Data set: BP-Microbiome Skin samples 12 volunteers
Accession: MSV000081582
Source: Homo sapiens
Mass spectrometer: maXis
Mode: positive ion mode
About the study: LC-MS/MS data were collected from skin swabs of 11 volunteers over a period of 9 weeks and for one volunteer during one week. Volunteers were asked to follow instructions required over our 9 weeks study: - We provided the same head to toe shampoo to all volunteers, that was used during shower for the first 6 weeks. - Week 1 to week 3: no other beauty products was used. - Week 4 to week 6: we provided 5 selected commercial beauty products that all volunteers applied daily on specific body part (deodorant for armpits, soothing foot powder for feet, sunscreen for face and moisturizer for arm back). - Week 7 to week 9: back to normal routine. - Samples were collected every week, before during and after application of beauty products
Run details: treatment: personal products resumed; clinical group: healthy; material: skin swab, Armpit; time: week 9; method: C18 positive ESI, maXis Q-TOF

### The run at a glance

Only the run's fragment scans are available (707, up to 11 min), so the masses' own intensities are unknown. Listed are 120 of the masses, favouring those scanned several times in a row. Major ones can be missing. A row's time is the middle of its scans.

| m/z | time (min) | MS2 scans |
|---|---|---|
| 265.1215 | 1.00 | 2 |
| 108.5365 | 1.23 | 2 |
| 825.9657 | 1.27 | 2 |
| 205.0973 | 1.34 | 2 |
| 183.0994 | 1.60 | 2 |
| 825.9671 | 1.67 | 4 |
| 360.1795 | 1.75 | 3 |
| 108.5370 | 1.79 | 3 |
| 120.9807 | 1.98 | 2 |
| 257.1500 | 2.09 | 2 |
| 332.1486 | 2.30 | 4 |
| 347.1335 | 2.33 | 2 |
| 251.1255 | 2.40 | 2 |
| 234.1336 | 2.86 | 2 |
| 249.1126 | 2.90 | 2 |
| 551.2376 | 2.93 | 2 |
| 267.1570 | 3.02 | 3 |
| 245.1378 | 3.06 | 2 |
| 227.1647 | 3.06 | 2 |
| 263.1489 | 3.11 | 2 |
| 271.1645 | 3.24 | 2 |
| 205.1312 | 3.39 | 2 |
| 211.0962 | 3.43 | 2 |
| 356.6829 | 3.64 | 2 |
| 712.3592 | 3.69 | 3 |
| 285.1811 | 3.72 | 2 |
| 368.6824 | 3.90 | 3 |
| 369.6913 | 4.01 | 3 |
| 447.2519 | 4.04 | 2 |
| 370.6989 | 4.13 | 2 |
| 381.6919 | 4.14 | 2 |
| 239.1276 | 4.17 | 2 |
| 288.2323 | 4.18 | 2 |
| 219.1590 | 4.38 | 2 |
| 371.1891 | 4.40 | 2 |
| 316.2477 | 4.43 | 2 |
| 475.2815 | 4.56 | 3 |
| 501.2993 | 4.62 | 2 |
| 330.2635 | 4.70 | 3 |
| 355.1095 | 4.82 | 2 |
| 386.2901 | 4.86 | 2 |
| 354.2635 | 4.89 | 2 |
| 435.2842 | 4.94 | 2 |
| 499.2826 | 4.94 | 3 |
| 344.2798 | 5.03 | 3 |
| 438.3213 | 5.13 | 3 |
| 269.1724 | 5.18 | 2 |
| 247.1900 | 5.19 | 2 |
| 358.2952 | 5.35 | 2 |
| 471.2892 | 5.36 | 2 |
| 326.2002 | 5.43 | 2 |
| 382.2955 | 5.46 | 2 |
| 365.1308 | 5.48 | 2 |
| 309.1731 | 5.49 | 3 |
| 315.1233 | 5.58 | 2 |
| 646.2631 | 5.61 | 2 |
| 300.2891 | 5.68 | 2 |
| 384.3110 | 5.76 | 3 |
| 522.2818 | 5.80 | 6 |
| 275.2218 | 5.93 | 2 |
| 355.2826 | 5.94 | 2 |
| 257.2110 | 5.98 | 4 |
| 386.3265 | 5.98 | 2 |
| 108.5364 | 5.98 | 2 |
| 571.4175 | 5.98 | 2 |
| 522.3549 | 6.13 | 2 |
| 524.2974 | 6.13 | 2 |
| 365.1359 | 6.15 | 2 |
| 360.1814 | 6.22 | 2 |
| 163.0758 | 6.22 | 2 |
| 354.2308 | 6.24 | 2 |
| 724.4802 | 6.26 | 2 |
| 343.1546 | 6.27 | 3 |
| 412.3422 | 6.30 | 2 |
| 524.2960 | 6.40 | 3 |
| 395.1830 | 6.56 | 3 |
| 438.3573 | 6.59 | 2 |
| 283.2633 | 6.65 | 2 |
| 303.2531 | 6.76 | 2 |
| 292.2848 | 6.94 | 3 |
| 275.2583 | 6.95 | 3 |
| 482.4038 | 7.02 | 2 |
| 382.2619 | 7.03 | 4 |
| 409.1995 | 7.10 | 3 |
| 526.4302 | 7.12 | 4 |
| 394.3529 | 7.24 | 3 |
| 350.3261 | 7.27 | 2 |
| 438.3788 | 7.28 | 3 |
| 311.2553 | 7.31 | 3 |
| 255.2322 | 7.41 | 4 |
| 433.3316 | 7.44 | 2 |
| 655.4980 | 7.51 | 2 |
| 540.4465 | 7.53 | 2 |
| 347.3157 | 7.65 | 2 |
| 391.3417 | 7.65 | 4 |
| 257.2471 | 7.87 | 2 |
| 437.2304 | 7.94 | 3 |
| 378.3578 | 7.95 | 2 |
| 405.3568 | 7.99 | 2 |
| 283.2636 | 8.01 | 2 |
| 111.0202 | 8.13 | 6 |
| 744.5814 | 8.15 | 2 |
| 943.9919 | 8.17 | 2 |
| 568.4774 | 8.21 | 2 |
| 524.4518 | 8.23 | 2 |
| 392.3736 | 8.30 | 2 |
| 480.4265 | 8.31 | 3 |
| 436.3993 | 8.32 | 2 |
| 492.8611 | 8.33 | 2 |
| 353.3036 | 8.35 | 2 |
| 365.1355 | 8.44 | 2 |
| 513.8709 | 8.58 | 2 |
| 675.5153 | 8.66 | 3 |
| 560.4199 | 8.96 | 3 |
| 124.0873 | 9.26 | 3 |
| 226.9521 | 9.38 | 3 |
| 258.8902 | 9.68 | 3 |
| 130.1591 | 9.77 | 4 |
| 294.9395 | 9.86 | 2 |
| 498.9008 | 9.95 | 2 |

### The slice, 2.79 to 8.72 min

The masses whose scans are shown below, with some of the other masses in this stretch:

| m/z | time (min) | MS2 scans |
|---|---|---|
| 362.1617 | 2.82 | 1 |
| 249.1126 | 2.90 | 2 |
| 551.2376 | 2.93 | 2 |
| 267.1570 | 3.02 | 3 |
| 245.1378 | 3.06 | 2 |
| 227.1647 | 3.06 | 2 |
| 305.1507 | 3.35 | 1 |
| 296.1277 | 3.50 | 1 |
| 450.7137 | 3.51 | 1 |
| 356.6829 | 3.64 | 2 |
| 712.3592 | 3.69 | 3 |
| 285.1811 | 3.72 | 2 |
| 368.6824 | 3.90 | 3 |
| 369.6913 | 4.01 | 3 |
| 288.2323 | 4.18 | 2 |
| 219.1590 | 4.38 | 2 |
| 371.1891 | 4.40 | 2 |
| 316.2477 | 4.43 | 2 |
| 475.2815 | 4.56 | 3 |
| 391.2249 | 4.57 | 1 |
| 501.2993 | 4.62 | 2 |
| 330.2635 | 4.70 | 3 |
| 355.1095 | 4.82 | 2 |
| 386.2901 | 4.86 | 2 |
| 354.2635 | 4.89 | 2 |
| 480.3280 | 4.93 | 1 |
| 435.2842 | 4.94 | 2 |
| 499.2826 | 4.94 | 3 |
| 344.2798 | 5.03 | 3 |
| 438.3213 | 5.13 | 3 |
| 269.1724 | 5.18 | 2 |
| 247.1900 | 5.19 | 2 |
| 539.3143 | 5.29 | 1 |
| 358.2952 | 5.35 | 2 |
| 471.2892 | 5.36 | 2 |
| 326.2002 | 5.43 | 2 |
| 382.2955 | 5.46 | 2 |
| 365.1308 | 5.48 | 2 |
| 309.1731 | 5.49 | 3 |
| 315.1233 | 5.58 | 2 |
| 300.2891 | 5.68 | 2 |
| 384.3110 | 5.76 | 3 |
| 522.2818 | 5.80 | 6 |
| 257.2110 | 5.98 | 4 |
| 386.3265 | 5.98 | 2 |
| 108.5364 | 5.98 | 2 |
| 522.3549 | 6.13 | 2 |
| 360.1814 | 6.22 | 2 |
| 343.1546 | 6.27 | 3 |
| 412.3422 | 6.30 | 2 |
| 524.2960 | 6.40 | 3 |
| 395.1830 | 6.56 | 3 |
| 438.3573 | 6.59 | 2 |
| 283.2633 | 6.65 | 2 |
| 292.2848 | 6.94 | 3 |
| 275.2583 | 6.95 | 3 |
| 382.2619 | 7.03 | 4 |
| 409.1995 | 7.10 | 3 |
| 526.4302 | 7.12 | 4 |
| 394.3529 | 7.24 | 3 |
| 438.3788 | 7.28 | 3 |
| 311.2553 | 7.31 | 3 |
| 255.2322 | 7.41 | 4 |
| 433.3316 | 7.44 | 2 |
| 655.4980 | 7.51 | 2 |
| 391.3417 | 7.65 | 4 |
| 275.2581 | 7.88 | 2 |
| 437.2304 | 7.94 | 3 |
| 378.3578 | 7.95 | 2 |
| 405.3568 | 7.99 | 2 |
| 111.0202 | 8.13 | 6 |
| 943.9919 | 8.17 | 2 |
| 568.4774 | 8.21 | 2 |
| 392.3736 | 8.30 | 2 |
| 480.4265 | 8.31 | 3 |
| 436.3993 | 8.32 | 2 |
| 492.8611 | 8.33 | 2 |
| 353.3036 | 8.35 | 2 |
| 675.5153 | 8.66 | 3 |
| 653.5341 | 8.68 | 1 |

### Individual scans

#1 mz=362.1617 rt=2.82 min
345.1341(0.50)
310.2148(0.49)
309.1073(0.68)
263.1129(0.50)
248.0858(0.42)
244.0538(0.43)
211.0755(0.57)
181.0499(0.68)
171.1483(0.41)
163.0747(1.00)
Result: Ion formula probably C19H24NO6+. Some main peaks are unassigned, so the spectrum may be mixed.

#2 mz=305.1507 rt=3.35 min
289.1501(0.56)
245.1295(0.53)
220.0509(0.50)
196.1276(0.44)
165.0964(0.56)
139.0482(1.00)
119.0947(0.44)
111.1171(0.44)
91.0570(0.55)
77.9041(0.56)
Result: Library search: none. No confident formula. Precursor loses C2H4O2 to 245.1295. Low-mass fragments fit 111.1171 C8H15+.

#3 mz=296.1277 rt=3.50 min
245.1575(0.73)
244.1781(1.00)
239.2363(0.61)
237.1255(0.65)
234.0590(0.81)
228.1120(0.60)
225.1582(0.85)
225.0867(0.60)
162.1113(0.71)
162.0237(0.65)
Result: Composition C13H23NNaO3S+; not identified further. Another ion of the same compound would help confirm this. Some main peaks are unassigned, so the spectrum may be mixed.

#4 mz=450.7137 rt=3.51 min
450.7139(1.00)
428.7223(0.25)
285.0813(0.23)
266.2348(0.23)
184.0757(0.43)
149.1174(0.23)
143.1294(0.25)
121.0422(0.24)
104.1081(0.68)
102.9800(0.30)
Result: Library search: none. No confident formula. Low-mass fragments fit 149.1174 C7H17O3+, 104.1081 C5H14NO+. Commonly read as 104.1081 (choline), though other structures fit.

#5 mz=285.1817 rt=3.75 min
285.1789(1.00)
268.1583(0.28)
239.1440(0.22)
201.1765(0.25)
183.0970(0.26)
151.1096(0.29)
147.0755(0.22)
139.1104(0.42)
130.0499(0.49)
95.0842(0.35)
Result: C14H25N2O4+; most likely C14H24N2O4 as [M+H]+. No structure assigned.

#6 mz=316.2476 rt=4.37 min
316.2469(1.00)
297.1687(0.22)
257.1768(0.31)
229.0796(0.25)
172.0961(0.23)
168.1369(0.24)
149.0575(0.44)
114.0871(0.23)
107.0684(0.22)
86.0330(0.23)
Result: Ion formula probably C17H34NO4+. A better scan would help confirm this. Some main peaks are unassigned, so the spectrum may be mixed.

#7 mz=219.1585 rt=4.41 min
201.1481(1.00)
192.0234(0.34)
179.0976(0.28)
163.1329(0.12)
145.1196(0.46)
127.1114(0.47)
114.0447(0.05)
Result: A weak lead: MG 8:0, C11H22O4, [M+H]+. Confidence 0.60.
Peak assignments:
127.1114 = C8H15O+ (loss of C3H8O3)
163.1329 = C8H19O3+ (loss of C3H4O)
201.1481 = C11H21O3+ (loss of H2O)

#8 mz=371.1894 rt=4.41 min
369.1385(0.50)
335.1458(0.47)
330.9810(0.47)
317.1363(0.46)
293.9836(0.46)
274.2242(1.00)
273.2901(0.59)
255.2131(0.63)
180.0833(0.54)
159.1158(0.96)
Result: Ion formula probably C19H31O5S+. Some main peaks are unassigned, so the spectrum may be mixed.

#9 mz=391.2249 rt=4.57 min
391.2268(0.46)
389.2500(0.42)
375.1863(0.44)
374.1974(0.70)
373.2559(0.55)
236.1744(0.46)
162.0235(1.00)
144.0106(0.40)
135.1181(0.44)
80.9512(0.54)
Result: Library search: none. No confident formula. Precursor loses NH3 to 374.1974. Low-mass fragments fit 135.1181 C10H15+.

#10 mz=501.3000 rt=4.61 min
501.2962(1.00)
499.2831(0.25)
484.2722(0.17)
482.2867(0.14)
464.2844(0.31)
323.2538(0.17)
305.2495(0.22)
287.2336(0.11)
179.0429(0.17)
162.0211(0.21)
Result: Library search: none. No confident formula. Precursor loses NH3 to 484.2722.

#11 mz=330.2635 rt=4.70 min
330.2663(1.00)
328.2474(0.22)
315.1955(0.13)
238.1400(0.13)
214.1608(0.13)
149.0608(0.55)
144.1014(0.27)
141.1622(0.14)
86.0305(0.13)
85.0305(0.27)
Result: Ion formula probably C18H36NO4+.

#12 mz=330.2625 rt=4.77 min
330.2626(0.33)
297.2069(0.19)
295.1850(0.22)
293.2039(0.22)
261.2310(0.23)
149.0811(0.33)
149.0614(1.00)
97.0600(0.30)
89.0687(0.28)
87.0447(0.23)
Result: Ion formula probably C18H36NO4+. A better scan would help confirm this. Some main peaks are unassigned, so the spectrum may be mixed.

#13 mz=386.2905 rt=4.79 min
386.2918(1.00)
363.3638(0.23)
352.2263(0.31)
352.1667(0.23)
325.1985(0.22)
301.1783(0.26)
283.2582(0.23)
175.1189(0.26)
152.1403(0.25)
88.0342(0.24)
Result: Ion formula probably C21H40NO5+. A better scan would help confirm this. Some main peaks are unassigned, so the spectrum may be mixed.

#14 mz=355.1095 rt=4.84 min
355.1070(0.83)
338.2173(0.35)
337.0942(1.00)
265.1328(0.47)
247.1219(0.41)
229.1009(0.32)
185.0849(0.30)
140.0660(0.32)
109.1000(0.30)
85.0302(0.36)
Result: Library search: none. No confident formula.

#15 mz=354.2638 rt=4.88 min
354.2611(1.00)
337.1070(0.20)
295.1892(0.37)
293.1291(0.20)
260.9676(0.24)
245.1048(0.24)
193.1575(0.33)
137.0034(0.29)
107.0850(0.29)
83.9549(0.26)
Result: Ion formula probably C20H36NO4+. Some main peaks are unassigned, so the spectrum may be mixed.

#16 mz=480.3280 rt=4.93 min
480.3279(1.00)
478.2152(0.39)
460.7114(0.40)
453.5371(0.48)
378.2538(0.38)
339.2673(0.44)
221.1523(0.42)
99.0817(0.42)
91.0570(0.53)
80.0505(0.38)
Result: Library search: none. No confident formula. Low-mass fragments fit 99.0817 C6H11O+, 80.0505 C5H6N+.

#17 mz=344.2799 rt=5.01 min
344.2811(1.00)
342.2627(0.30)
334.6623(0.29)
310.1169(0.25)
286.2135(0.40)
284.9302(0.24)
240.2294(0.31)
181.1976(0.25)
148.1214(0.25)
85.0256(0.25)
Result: Ion formula probably C19H38NO4+. Some main peaks are unassigned, so the spectrum may be mixed.

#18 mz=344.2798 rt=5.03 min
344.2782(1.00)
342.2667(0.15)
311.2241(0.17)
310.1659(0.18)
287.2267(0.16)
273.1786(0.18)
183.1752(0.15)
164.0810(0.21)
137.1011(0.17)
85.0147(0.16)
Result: Composition C19H38NO4+; not identified further. A better scan would help confirm this.

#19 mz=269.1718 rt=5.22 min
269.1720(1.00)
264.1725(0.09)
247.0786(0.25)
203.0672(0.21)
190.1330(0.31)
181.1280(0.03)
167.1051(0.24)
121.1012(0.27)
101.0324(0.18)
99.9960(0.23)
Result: Ion formula probably C13H26NaO4+. Another ion of the same compound would help confirm this.

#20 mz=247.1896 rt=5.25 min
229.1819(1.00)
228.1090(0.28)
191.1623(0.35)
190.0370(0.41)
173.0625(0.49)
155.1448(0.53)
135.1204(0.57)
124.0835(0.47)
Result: Ion formula probably C13H27O4+. Some main peaks are unassigned, so the spectrum may be mixed.

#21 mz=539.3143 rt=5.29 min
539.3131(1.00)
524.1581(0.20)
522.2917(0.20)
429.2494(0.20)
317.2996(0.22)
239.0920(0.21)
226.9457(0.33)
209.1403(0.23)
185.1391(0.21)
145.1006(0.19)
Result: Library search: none. No confident formula.

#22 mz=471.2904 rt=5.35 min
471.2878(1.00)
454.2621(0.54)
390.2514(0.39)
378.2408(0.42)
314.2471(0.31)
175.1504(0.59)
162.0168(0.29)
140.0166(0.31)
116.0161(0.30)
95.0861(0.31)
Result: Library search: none. No confident formula. Precursor loses NH3 to 454.2621. Low-mass fragments fit 95.0861 C7H11+.

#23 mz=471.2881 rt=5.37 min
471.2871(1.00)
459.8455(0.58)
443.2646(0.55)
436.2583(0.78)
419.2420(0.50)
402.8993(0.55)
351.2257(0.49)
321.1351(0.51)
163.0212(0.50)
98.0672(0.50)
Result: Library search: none. No confident formula.

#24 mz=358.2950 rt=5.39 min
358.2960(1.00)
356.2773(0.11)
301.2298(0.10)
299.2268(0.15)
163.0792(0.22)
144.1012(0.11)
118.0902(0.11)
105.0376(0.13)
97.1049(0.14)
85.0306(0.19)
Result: Ion formula probably C20H40NO4+. A better scan would help confirm this.

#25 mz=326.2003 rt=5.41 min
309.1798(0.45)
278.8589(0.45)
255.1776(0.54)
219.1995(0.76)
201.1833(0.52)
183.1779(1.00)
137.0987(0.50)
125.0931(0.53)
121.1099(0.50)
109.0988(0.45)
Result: Ion formula probably C14H32NO5S+. Another ion of the same compound would help confirm this. Some main peaks are unassigned, so the spectrum may be mixed.

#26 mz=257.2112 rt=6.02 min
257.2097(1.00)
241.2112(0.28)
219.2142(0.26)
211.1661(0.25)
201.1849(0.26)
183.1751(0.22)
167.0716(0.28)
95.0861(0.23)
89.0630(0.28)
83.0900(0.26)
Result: Composition C15H29O3+; not identified further. Another ion of the same compound would help confirm this. Some main peaks are unassigned, so the spectrum may be mixed.

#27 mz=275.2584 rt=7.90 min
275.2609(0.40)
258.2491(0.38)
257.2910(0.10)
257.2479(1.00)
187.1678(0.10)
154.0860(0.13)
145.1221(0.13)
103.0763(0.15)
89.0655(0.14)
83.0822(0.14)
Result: Ion formula probably C16H35O3+. Confidence 0.69.
Possible structures for C16H34O3 [M+H]+ (probability):
0.09 6-(1-hydroxypentyl)undecane-5,7-diol, CCCCC(O)C(C(O)CCCC)C(O)CCCC
0.06 1-(2-hydroxyoctoxy)octan-2-ol, CCCCCCC(O)COCC(O)CCCCCC
0.85 other
Peak assignments:
103.0763 = C5H11O2+
145.1221 = C8H17O2+
187.1678 = C11H23O2+ (loss of C5H12O)
257.2479 = C16H33O2+ (loss of H2O)
275.2609 = precursor

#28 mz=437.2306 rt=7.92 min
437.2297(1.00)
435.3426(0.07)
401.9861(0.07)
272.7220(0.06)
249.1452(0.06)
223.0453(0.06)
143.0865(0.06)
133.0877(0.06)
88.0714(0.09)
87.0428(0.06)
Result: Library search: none. No confident formula. Low-mass fragments fit 143.0865 C11H11+, 87.0428 C4H7O2+.

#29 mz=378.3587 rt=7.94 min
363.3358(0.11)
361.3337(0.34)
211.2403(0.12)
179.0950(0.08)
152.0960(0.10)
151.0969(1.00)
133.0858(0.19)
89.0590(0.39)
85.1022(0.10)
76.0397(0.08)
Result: Tentatively 2-[2-(2-pentadecoxyethoxy)ethoxy]ethanol, CCCCCCCCCCCCCCCOCCOCCOCCO or a related isomer (C21H44O4, [M+NH4]+). Confidence 0.55.
Peak assignments:
85.1022 = C6H13+
151.0969 = C6H15O4+
361.3337 = C21H45O4+ (loss of NH3)

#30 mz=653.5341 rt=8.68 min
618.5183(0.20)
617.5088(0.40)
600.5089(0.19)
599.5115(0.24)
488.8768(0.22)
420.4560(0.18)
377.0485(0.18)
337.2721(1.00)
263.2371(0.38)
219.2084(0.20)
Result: Ion formula probably C39H73O7+.

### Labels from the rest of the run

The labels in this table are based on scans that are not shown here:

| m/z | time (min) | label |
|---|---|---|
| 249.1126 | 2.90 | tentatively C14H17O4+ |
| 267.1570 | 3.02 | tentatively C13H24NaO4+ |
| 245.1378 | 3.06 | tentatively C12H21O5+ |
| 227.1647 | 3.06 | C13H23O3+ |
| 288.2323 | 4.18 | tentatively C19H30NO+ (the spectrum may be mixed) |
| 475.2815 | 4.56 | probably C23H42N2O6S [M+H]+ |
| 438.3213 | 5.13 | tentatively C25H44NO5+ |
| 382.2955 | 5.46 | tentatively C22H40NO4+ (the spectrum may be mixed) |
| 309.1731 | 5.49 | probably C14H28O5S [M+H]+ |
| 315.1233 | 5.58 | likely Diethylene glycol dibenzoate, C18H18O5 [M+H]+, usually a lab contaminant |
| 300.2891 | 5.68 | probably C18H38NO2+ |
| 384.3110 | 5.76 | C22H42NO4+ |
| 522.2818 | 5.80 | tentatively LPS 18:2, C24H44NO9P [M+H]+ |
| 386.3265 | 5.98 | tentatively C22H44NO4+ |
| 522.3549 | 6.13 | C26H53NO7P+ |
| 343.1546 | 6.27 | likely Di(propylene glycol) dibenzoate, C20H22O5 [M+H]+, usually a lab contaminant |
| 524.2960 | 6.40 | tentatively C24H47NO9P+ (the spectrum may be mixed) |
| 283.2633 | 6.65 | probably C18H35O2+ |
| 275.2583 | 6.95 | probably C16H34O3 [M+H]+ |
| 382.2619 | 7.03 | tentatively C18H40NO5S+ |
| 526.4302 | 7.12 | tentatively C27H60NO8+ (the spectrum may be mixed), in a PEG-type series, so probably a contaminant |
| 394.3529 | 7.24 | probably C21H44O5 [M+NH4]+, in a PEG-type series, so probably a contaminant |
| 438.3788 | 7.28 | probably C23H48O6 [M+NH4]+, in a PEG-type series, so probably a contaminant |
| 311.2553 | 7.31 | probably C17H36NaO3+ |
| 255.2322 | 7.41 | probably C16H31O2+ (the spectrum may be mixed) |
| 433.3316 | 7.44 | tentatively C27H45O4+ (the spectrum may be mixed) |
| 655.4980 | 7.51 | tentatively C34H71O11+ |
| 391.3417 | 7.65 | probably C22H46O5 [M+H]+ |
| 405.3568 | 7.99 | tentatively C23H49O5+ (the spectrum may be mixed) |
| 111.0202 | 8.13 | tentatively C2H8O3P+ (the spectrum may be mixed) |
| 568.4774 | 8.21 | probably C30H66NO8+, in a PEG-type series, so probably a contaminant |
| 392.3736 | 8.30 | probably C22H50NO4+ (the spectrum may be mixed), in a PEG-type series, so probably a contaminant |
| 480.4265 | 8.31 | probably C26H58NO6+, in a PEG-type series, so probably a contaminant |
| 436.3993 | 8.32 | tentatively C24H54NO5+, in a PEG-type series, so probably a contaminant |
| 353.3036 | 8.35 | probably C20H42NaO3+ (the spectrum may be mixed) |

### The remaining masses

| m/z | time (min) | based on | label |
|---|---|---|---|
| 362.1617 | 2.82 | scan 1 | tentatively C19H24NO6+ (the spectrum may be mixed) |
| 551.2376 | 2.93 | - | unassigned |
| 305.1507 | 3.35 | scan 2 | unassigned |
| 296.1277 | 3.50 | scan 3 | probably C13H23NNaO3S+ (the spectrum may be mixed) |
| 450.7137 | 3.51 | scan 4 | unassigned |
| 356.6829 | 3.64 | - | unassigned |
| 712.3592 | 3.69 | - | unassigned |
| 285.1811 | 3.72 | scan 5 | probably C14H24N2O4 [M+H]+ |
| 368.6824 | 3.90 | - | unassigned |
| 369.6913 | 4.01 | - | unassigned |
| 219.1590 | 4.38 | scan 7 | tentatively MG 8:0, C11H22O4 [M+H]+ |
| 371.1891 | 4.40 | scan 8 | tentatively C19H31O5S+ (the spectrum may be mixed) |
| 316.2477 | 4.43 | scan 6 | tentatively C17H34NO4+ (the spectrum may be mixed) |
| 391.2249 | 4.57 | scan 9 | unassigned |
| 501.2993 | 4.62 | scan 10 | unassigned |
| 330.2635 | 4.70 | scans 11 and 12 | tentatively C18H36NO4+ |
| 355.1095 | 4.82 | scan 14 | unassigned |
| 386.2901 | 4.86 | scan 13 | tentatively C21H40NO5+ (the spectrum may be mixed) |
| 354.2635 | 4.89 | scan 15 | tentatively C20H36NO4+ (the spectrum may be mixed) |
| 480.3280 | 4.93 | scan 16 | unassigned |
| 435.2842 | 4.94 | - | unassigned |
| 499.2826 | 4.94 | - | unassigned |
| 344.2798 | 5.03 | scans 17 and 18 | tentatively C19H38NO4+ (the spectrum may be mixed) |
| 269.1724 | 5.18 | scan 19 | tentatively C13H26NaO4+ |
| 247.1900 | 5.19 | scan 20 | tentatively C13H27O4+ (the spectrum may be mixed) |
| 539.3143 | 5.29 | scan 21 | unassigned |
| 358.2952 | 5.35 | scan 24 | tentatively C20H40NO4+ |
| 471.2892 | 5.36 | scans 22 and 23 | unassigned |
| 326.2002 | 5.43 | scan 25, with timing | probably [M+NH4]+ of the molecule that gives 309.1731 (C14H28O5S) |
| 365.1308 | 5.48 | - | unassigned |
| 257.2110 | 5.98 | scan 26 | probably C15H29O3+ (the spectrum may be mixed) |
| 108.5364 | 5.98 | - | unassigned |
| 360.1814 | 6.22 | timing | probably [M+NH4]+ of the molecule that gives 343.1546 (likely Di(propylene glycol) dibenzoate), usually a lab contaminant |
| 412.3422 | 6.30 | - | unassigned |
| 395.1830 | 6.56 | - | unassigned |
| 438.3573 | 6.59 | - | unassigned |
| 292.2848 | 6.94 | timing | probably [M+NH4]+ of the molecule that gives 275.2583 (C16H34O3) |
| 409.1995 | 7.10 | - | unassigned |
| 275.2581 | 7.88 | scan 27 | tentatively C16H35O3+ |
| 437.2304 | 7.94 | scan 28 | unassigned |
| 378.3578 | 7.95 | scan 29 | tentatively 2-[2-(2-pentadecoxyethoxy)ethoxy]ethanol or an isomer, C21H44O4 [M+NH4]+, usually a lab contaminant |
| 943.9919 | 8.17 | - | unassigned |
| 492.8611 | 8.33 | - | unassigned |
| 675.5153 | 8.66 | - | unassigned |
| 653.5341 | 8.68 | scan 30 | tentatively C39H73O7+ |

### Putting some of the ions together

- At 5.49 min, 2 masses probably come from one molecule, C14H28O5S: 309.1731 [M+H]+ and 326.2002 [M+NH4]+.
- At 6.27 min, 2 masses probably come from one molecule, likely Di(propylene glycol) dibenzoate (C20H22O5), usually a lab contaminant: 343.1546 [M+H]+ and 360.1814 [M+NH4]+.
- At 6.95 min, 2 masses probably come from one molecule, C16H34O3: 275.2583 [M+H]+ and 292.2848 [M+NH4]+.